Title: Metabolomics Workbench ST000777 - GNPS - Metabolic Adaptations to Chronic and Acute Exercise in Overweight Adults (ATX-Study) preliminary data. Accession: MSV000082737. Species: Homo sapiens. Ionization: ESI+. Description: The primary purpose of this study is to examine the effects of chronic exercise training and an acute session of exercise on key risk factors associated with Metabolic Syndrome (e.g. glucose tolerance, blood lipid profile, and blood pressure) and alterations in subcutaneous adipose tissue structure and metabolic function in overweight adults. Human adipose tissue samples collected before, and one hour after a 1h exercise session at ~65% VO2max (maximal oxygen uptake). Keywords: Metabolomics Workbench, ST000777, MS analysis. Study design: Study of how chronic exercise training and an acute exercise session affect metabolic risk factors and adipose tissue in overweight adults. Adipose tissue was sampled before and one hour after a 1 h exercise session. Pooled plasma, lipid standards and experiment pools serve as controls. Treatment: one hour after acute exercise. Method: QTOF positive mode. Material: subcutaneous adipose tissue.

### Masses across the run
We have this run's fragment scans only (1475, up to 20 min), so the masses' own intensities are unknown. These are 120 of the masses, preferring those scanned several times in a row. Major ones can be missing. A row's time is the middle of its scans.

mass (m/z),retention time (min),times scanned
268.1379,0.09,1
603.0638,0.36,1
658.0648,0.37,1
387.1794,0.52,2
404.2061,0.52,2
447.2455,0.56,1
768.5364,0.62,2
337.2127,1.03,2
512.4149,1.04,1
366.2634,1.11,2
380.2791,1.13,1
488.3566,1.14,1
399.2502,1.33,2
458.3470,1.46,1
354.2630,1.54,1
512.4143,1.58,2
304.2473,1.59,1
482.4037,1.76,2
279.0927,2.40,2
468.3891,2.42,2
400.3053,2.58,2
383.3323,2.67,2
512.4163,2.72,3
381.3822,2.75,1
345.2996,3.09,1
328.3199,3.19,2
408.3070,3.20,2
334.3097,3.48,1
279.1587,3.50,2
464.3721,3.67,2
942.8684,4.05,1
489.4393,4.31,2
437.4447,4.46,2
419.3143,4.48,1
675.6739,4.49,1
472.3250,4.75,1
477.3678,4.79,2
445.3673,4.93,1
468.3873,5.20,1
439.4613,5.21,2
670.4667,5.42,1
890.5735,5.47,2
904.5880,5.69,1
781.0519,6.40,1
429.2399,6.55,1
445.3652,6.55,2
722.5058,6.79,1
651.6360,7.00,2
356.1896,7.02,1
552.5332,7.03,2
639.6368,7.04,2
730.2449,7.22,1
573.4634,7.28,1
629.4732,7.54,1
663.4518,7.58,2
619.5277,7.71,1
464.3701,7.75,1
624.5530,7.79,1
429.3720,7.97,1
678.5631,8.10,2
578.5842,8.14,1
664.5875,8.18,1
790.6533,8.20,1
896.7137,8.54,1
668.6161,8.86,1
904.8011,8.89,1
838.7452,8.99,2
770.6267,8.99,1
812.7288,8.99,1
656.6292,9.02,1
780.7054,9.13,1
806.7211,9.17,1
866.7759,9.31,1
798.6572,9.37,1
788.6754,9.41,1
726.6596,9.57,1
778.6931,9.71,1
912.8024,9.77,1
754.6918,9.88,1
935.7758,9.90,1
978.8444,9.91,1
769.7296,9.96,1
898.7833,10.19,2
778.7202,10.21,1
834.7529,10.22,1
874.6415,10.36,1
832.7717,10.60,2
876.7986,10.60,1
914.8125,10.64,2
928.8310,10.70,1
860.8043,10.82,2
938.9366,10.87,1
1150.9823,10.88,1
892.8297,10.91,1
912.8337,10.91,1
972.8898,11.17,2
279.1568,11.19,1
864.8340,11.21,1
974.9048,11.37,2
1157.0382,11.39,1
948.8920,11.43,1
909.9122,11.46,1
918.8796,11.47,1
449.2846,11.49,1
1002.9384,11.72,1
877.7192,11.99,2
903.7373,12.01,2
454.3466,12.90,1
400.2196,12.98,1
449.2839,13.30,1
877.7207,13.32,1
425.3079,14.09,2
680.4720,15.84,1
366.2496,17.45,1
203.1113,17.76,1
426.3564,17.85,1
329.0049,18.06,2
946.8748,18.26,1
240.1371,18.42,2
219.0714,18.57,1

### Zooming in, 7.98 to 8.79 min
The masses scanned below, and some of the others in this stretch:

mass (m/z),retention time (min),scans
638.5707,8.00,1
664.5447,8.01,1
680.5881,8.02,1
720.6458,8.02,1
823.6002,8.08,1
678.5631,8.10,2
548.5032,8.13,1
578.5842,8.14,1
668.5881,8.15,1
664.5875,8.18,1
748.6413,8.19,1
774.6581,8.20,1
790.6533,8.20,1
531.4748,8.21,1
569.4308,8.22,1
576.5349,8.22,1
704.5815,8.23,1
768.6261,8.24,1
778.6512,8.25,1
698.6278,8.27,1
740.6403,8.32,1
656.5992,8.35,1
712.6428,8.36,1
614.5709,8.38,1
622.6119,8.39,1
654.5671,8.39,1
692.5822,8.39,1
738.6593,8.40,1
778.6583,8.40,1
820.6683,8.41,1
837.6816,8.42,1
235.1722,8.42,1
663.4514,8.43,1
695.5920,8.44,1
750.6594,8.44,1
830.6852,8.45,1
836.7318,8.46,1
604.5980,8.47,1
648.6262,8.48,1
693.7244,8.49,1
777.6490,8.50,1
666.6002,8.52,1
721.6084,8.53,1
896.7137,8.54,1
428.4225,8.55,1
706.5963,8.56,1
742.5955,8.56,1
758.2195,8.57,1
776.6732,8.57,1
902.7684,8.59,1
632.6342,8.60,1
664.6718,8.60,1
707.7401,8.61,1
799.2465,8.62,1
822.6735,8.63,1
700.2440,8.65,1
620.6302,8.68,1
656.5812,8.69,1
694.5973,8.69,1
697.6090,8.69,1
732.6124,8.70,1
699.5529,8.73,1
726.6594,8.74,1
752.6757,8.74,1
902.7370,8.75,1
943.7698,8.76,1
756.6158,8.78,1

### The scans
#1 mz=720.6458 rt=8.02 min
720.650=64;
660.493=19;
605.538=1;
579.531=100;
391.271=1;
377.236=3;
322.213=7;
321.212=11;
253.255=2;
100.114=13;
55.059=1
Tentative composition C45H86NO5+. This scan alone may not settle the call.

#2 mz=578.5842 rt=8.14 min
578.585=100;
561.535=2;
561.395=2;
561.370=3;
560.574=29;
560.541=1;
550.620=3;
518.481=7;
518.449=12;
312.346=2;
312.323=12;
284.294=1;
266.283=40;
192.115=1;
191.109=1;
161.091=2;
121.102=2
Composition C38H76NO2+; not identified further. This scan alone may not settle the call.
Peak assignments: 266.283 C18H36N+; 560.574 C38H74NO+ (H2O lost); 578.585 precursor

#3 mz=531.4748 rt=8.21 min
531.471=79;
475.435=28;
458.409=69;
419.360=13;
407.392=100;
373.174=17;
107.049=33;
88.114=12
Composition C35H63O3+; not identified further. This scan alone may not settle the call.

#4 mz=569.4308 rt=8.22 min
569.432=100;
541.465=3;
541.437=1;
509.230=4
Composition C35H62KO3+; not identified further. Another ion of the same compound would help confirm this.

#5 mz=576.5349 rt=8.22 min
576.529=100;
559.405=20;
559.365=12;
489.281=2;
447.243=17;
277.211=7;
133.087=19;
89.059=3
Low-mass fragments fit 133.087 C6H13O3+, 89.059 C4H9O2+. Possible markers: 133.087 (polyethylene glycol unit).

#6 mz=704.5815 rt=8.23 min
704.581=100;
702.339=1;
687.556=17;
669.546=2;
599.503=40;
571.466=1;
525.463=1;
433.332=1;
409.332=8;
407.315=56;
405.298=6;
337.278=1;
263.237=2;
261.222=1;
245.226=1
Likely formula C43H74O6 ([M+NH4]+, ion C43H78NO6+). Class: Glycerolipids.
Peak assignments: 263.237 C18H31O+; 405.298 C25H41O4+; 407.315 C25H43O4+; 409.332 C25H45O4+; 599.503 C39H67O4+; 687.556 C43H75O6+ (NH3 lost); 704.581 precursor

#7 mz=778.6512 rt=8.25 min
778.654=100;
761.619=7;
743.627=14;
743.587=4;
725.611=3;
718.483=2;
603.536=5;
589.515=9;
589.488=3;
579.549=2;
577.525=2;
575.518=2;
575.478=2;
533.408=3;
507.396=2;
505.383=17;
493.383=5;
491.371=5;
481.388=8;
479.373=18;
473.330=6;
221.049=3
Tentative composition C47H88NO7+. This scan alone may not settle the call.

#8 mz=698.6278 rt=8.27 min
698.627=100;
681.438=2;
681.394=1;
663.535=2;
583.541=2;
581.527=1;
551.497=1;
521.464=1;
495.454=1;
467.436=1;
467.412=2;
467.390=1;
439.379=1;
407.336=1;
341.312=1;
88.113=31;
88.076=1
Composition C42H84NO6+; not identified further.

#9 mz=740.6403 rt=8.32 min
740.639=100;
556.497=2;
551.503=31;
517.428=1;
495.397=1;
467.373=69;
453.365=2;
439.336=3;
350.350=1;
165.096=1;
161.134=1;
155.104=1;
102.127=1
Tentative composition C44H86NO7+.
Peak assignments: 467.373 C28H51O5+; 551.503 C35H67O4+; 740.639 precursor

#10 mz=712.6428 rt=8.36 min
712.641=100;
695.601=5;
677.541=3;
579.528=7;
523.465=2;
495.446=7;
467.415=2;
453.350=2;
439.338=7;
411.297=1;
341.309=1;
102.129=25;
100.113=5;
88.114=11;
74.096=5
Tentative composition C43H86NO6+. This scan alone may not settle the call.

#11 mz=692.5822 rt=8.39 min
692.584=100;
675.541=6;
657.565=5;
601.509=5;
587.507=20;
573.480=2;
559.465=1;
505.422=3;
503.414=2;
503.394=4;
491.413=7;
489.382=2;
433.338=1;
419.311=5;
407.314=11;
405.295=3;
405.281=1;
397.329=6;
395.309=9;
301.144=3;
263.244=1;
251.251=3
Tentative composition C42H78NO6+. This scan alone may not settle the call.

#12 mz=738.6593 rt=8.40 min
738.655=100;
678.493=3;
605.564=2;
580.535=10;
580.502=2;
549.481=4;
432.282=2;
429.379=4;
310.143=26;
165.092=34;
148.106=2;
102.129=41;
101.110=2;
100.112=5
Low-mass fragments fit 102.129 C6H16N+, 100.112 C6H14N+.

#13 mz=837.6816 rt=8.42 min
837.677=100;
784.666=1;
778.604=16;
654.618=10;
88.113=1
Probably SM 42:1;O2, C47H95N2O6P, as [M+Na]+.
Peak assignments: 778.604 C44H86NNaO6P+ (C3H9N lost); 837.677 precursor

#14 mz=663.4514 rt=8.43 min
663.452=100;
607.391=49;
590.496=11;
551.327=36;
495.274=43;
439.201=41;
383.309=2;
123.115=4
Likely Tris(2,4-di-tert-butylphenyl)phosphate, CC(C)(C)c1ccc(OP(=O)(Oc2ccc(C(C)(C)C)cc2C(C)(C)C)Oc2ccc(C(C)(C)C)cc2C(C)(C)C)c(C(C)(C)C)c1 (C42H63O4P, [M+H]+). Class: Organic phosphoric acids and derivatives.
Peak assignments: 439.201 C26H32O4P+; 551.327 C34H48O4P+; 607.391 C38H56O4P+ (C4H8 lost); 663.452 precursor
Structure candidates for C42H63O4P [M+H]+, most likely first: Tris(2,4-di-tert-butylphenyl)phosphate, CC(C)(C)c1ccc(OP(=O)(Oc2ccc(C(C)(C)C)cc2C(C)(C)C)Oc2ccc(C(C)(C)C)cc2C(C)(C)C)c(C(C)(C)C)c1 0.78; tris(3,5-ditert-butylphenyl) phosphate, CC(C)(C)c1cc(OP(=O)(Oc2cc(C(C)(C)C)cc(C(C)(C)C)c2)Oc2cc(C(C)(C)C)cc(C(C)(C)C)c2)cc(C(C)(C)C)c1 0.04; none of these 0.18

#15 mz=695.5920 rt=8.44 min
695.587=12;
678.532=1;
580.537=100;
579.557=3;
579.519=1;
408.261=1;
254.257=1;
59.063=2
Composition C41H79N2O6+; not identified further. Another ion of the same compound would help confirm this.

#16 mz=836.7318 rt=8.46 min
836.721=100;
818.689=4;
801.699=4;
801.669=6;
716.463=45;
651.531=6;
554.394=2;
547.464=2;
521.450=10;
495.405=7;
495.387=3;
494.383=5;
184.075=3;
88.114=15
Tentative composition C51H98NO7+. This scan alone may not settle the call.

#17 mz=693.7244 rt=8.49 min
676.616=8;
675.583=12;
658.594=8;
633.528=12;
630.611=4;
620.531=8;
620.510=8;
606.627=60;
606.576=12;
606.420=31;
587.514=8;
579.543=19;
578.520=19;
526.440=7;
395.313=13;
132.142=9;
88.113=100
Reads as inorganic or metal-containing ion.

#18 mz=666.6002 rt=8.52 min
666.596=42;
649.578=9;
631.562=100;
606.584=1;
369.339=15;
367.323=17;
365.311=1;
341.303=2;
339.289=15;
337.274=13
Composition C41H80NO5+; not identified further. This scan alone may not settle the call.

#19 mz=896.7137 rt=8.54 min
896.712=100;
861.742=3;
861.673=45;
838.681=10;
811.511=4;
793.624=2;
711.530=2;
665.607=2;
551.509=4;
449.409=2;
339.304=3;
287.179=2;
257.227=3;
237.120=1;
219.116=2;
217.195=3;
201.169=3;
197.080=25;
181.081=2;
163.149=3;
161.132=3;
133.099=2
Low-mass fragments fit 163.149 C12H19+, 161.132 C12H17+.

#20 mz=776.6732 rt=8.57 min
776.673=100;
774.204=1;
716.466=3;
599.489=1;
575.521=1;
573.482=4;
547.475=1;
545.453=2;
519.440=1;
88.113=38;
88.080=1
Composition C48H90NO6+; not identified further. This scan alone may not settle the call.

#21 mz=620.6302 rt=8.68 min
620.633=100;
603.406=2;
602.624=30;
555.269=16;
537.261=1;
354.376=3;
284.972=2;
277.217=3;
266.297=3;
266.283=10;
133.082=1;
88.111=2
Tentative composition C41H82NO2+. This scan alone may not settle the call.
Peak assignments: 88.111 C5H14N+; 266.283 C18H36N+; 602.624 C41H80NO+ (H2O lost); 620.633 precursor
Structure candidates for C41H81NO2 [M+H]+, most likely first: CCCCCCCCCCCCCC=CC(O)C(C)NC(=O)CCCCCCCCCCCCCCCCCCCCCC (in silico) 0.11; none of these 0.89

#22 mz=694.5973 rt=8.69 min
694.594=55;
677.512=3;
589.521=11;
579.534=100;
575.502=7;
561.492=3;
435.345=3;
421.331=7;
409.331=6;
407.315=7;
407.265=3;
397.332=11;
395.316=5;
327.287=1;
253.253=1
Likely formula C42H76O6 ([M+NH4]+, ion C42H80NO6+). Class: Glycerolipids.
Peak assignments: 395.316 C24H43O4+; 397.332 C24H45O4+; 407.315 C25H43O4+; 409.331 C25H45O4+; 421.331 C26H45O4+; 575.502 C37H67O4+; 579.534 C37H71O4+; 589.521 C38H69O4+; 694.594 precursor

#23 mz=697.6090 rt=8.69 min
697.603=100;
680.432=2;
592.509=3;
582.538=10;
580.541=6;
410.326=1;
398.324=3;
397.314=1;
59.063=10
Reads as inorganic or metal-containing ion.

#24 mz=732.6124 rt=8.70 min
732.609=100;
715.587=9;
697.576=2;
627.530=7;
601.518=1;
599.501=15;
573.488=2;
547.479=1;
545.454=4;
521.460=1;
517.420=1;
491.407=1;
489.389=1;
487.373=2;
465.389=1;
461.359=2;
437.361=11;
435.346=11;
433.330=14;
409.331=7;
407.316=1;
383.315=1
Likely formula C45H78O6 ([M+NH4]+, ion C45H82NO6+). Class: Glycerolipids.
Peak assignments: 383.315 C23H43O4+; 407.316 C25H43O4+; 409.331 C25H45O4+; 433.330 C27H45O4+; 435.346 C27H47O4+; 437.361 C27H49O4+; 491.407 C31H55O4+; 545.454 C35H61O4+; 573.488 C37H65O4+; 599.501 C39H67O4+; 601.518 C39H69O4+; 697.576 C45H77O5+ (H2O + NH3 lost); 715.587 C45H79O6+ (NH3 lost); 732.609 precursor

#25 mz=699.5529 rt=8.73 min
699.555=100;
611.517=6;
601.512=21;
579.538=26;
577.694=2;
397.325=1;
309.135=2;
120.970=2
Comes out with scan 22, and together they fit one molecule, C42H76O6, as [M+NH4]+ there and [M+Na]+ here. That would make the ion C42H76NaO6+.

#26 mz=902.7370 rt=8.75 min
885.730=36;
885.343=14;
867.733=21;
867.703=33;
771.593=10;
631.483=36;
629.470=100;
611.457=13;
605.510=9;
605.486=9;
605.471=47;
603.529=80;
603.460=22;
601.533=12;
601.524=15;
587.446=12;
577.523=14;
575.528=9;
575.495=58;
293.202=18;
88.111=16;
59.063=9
Composition C55H100NO8+; not identified further. This scan alone may not settle the call.

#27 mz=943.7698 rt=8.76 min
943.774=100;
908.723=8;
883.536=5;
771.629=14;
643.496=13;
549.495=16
Tentative composition C57H103N2O8+. Another ion of the same compound would help confirm this.

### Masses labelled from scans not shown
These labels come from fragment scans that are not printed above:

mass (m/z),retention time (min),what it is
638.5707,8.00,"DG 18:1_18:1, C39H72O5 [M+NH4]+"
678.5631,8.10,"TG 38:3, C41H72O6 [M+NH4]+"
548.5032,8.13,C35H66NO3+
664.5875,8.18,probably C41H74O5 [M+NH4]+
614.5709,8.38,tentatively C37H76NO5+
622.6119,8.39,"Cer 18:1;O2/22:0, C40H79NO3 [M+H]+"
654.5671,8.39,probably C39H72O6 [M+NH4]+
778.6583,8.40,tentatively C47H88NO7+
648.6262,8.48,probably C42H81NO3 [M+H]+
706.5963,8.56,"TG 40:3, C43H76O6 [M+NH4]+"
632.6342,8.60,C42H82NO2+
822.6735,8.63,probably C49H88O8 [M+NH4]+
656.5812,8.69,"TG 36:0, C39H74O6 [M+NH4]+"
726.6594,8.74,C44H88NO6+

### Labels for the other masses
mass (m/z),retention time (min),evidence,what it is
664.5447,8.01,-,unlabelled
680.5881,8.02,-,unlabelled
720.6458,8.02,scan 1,tentatively C45H86NO5+
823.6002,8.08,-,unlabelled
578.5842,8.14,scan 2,probably C38H76NO2+
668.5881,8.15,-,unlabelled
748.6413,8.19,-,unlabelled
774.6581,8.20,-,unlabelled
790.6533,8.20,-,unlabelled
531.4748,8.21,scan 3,probably C35H63O3+
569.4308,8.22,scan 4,probably C35H62KO3+
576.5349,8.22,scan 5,unlabelled
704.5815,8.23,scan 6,probably C43H74O6 [M+NH4]+
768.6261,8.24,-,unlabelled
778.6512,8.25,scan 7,tentatively C47H88NO7+
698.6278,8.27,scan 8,probably C42H84NO6+
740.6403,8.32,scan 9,tentatively C44H86NO7+
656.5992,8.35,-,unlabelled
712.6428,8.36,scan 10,tentatively C43H86NO6+
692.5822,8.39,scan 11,tentatively C42H78NO6+
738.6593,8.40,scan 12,unlabelled
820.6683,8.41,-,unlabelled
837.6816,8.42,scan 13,"likely SM 42:1;O2, C47H95N2O6P [M+Na]+"
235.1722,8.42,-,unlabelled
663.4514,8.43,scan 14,"likely Tris(2,4-di-tert-butylphenyl)phosphate, C42H63O4P [M+H]+, usually a lab contaminant"
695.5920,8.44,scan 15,probably C41H79N2O6+
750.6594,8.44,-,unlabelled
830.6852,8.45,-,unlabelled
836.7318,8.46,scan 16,tentatively C51H98NO7+
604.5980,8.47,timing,probably [M+H-H2O]+ of the molecule that gives 622.6119 (Cer 18:1;O2/22:0)
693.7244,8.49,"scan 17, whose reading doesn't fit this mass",unlabelled
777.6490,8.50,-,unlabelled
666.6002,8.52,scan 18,probably C41H80NO5+
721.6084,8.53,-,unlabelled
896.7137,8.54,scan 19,unlabelled
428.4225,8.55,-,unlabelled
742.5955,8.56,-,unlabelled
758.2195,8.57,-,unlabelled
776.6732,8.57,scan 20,probably C48H90NO6+
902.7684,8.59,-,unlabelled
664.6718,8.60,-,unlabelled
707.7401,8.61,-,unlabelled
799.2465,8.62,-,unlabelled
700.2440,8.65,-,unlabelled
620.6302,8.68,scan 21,tentatively C41H82NO2+
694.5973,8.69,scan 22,probably C42H76O6 [M+NH4]+
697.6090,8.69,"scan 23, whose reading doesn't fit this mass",unlabelled
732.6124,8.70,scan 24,probably C45H78O6 [M+NH4]+
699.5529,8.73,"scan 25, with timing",probably [M+Na]+ of the molecule that gives 694.5973 (C42H76O6)
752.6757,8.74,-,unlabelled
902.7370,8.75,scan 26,probably C55H100NO8+
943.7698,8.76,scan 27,tentatively C57H103N2O8+
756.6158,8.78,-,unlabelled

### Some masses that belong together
- At 8.39 min, 2 masses probably come from one molecule, Cer 18:1;O2/22:0 (C40H79NO3): 622.6119 [M+H]+ and 604.5980 [M+H-H2O]+.
- At 8.69 min, 2 masses probably come from one molecule, C42H76O6: 694.5973 [M+NH4]+ and 699.5529 [M+Na]+.